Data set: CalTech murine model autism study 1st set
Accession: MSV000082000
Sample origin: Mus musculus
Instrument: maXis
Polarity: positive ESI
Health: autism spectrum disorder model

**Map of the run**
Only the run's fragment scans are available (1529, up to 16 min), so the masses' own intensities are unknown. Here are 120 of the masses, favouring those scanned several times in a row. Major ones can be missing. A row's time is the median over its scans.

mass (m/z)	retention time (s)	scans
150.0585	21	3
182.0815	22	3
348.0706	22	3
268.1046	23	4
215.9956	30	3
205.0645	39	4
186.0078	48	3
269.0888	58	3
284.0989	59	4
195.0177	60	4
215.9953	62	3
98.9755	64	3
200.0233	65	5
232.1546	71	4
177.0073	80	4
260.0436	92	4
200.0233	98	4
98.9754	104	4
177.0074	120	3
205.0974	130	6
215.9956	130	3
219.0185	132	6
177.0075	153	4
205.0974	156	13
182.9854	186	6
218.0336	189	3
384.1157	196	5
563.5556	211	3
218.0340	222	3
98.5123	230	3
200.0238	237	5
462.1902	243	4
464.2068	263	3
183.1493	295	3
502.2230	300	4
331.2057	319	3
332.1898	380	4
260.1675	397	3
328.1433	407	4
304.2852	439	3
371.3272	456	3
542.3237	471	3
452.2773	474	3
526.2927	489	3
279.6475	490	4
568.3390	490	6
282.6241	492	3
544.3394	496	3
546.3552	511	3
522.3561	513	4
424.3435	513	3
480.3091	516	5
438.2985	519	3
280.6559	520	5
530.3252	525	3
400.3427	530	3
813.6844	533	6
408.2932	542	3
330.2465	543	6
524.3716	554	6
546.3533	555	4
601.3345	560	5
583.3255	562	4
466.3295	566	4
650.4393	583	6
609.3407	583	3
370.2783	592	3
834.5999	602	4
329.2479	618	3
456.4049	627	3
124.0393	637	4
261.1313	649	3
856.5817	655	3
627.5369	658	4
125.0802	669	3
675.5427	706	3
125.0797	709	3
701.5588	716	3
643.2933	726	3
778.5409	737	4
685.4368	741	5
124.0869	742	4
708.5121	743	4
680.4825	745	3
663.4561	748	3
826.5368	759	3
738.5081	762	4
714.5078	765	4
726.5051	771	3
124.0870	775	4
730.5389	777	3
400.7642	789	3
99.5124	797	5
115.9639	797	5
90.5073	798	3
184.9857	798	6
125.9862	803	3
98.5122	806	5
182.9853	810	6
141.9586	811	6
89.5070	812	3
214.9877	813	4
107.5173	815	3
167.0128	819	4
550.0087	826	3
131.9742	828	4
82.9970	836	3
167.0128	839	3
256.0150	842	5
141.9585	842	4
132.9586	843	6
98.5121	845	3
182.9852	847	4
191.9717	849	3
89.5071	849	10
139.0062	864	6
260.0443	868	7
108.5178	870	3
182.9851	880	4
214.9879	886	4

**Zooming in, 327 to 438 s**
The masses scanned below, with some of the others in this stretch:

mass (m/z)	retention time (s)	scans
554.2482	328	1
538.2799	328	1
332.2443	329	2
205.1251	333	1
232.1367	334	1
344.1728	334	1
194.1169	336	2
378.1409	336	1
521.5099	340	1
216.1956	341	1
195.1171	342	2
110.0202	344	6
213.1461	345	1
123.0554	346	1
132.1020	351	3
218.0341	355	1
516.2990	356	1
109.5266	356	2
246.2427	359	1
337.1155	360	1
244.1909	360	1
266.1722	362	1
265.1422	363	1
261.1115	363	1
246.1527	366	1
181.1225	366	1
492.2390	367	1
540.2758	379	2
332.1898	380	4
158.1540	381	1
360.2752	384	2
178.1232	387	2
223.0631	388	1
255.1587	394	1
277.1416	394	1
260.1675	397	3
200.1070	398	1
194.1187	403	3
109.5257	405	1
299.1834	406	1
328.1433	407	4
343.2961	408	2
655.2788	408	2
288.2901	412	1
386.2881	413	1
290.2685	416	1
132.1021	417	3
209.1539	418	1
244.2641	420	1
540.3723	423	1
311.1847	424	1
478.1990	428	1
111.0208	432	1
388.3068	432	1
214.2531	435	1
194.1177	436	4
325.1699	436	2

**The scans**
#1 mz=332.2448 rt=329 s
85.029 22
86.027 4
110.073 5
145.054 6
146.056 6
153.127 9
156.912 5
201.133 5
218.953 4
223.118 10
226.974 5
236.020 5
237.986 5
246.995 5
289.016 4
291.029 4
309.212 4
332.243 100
Ion formula C17H34NO5+; adduct and structure open. A better scan would help confirm this.

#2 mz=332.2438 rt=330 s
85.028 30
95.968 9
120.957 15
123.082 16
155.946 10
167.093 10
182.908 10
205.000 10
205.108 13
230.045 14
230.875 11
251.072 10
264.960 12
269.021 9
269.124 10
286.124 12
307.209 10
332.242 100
Ion formula probably C17H34NO5+. A better scan would help confirm this.

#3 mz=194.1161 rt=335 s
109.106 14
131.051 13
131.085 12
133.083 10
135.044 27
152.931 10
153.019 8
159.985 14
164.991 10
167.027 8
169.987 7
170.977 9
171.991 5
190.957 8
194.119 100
Ion formula probably C11H16NO2+. A better scan would help confirm this.

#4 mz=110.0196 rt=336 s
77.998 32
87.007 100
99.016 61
Reads as inorganic or metal-containing ion. A better scan would help confirm this. Estimated probability 0.74.

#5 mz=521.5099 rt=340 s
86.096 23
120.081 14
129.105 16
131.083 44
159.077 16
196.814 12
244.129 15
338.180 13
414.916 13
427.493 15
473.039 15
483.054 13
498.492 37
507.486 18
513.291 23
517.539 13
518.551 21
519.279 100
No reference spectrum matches. Formula: undetermined.

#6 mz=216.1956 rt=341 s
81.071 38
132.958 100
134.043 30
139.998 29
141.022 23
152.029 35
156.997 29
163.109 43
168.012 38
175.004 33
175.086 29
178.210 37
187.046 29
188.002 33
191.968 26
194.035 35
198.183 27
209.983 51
Ion formula probably C12H26NO2+. Some main peaks are unassigned, so the spectrum may be mixed.

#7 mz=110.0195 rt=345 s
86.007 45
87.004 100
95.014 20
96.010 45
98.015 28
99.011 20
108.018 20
Reads as inorganic or metal-containing ion. A better scan would help confirm this. Estimated probability 0.80.

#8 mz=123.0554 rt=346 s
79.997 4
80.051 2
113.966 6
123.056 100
Ion formula probably C6H7N2O+.

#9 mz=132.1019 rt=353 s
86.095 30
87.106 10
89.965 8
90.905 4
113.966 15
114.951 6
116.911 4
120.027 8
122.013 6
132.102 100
Ion formula C6H14NO2+; adduct and structure open. A better scan would help confirm this.

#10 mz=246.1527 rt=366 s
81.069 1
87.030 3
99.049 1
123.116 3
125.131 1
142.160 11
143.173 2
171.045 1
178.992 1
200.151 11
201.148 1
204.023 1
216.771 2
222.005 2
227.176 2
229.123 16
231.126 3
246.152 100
Ion formula probably C12H24NO2S+. A better scan would help confirm this.

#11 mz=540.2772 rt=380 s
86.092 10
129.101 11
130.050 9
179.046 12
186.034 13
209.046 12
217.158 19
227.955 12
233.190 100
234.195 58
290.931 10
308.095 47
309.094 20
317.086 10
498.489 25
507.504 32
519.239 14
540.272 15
C26H42N3O7S+; most likely C26H41N3O7S as [M+H]+. No structure assigned. A better scan would help confirm this. Estimated probability 0.87.
Annotated peaks:
- 130.050 = C5H8NO3+
- 179.046 = C8H7N2O3+
- 217.158 = C15H21O+
- 233.190 = C16H25O+
- 234.195 = C14H24N3+
- 308.095 = C15H18NO4S+
- 309.094 = C13H15N3O6+•
- 540.272 = precursor

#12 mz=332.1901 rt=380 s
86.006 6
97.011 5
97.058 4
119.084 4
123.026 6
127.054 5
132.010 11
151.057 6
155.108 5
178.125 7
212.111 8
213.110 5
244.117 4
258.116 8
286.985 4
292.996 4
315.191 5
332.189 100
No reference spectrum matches. Formula: undetermined.

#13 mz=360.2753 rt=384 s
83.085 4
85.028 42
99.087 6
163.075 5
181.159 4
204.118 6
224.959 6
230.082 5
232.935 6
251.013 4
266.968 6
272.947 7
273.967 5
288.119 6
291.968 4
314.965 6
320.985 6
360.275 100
Ion formula C19H38NO5+; adduct and structure open. A better scan would help confirm this.

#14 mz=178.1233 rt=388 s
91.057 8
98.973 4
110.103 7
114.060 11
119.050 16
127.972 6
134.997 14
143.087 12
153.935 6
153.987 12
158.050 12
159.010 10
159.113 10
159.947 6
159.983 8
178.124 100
Ion formula probably C11H16NO+. A better scan would help confirm this.

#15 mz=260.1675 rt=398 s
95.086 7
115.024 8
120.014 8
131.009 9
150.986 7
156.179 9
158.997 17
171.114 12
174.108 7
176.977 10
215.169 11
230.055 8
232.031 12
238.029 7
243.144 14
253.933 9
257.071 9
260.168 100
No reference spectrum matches. Formula: undetermined.

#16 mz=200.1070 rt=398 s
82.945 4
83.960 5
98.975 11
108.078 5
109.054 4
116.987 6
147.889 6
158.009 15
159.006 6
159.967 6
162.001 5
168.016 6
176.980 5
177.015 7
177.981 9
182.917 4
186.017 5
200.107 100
Ion formula probably C13H14NO+. This spectrum alone may not be enough to confirm it.

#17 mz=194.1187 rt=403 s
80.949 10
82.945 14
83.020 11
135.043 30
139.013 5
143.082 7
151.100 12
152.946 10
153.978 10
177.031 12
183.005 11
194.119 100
Ion formula C11H16NO2+; adduct and structure open. A better scan would help confirm this.

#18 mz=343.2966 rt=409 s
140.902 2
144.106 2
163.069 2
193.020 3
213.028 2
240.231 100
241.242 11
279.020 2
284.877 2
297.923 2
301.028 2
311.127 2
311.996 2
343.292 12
Ion formula probably C19H39N2O3+. Estimated probability 0.89. Likely class: Carboxylic acids and derivatives.
Annotated peaks:
- 240.231 = C15H30NO+
- 343.292 = precursor

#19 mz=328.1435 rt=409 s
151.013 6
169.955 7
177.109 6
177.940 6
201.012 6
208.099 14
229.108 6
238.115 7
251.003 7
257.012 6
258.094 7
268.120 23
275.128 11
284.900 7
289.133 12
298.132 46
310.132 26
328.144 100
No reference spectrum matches. Formula: undetermined. Mass differences fit H2O to 310.132, CH2O to 298.132.

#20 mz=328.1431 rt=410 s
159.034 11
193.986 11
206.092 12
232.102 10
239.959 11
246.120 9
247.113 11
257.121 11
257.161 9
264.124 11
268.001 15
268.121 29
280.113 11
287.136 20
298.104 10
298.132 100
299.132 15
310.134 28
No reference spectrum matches. Ranked ion formulas (unconfirmed): C21H18N3O+, score 0.53. Top candidate: [M+H]+ of C21H17N3O. If C21H18N3O+: fragments: 310.134 C21H16N3+, 298.132 C20H16N3+, 247.113 C18H15O+. Mass differences fit H2O to 310.134, CH2O to 298.132.

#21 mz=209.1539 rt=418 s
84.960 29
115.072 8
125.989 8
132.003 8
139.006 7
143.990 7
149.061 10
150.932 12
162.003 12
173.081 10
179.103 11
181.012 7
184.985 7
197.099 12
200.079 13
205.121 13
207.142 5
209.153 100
Ion formula probably C13H21O2+. This spectrum alone may not be enough to confirm it.

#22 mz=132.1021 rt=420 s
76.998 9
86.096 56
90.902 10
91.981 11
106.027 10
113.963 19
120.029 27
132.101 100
Ion formula C6H14NO2+; adduct and structure open. A better scan would help confirm this.

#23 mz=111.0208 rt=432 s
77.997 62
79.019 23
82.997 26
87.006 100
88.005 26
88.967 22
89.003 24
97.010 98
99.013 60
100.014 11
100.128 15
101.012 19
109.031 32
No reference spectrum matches. Formula: undetermined.

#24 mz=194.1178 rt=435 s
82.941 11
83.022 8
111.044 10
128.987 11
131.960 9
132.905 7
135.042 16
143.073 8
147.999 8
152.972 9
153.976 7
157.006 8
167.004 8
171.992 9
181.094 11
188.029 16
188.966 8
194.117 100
Ion formula probably C11H16NO2+. A better scan would help confirm this.

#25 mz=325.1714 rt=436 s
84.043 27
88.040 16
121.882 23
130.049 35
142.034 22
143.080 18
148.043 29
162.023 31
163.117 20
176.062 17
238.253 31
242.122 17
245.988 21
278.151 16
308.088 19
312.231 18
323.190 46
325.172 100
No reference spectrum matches. Formula: undetermined.

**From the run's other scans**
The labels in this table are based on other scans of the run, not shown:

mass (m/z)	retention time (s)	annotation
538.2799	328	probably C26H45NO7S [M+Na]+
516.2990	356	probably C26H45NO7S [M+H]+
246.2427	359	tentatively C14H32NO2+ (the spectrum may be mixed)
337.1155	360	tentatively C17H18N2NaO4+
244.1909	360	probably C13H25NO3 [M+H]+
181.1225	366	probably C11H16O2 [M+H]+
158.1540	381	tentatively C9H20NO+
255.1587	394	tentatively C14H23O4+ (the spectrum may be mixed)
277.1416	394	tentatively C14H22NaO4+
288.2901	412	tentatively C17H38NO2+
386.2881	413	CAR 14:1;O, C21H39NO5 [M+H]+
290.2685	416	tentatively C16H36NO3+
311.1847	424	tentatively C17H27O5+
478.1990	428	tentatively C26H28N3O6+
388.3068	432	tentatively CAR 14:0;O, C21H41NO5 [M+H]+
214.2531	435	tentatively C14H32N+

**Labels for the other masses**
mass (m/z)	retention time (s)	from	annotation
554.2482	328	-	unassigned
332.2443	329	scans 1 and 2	probably C17H34NO5+
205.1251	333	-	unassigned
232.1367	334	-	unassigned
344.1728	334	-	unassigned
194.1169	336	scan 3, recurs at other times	tentatively C11H16NO2+ (perhaps background, or a peak's tail)
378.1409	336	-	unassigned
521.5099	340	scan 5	unassigned
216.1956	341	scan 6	tentatively C12H26NO2+ (the spectrum may be mixed)
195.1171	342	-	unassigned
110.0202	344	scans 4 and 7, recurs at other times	probably an inorganic or metal-containing ion (perhaps background, or a peak's tail)
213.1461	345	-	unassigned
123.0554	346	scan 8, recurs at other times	tentatively C6H7N2O+ (perhaps background, or a peak's tail)
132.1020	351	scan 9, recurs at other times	probably C6H14NO2+ (perhaps background, or a peak's tail)
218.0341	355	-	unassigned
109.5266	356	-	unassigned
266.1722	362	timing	probably [M+Na]+ of the molecule that gives 244.1909 (C13H25NO3)
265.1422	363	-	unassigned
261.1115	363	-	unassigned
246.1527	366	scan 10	tentatively C12H24NO2S+
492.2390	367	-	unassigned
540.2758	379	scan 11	probably C26H41N3O7S [M+H]+
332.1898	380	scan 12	unassigned
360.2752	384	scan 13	probably C19H38NO5+
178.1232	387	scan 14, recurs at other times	tentatively C11H16NO+ (perhaps background, or a peak's tail)
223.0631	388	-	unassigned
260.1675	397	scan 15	unassigned
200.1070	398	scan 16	tentatively C13H14NO+
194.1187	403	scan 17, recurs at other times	probably C11H16NO2+ (perhaps background, or a peak's tail)
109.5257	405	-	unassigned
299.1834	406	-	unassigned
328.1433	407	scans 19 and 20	unassigned
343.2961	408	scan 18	tentatively C19H39N2O3+
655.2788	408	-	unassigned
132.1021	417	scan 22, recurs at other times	probably C6H14NO2+ (perhaps background, or a peak's tail)
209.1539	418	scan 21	tentatively C13H21O2+
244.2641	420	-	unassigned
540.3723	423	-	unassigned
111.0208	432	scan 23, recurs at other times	unassigned (perhaps background, or a peak's tail)
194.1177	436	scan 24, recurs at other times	tentatively C11H16NO2+ (perhaps background, or a peak's tail)
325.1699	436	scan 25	unassigned

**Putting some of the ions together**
- At 360 s, 2 masses probably come from one molecule, C13H25NO3: 244.1909 [M+H]+ and 266.1722 [M+Na]+.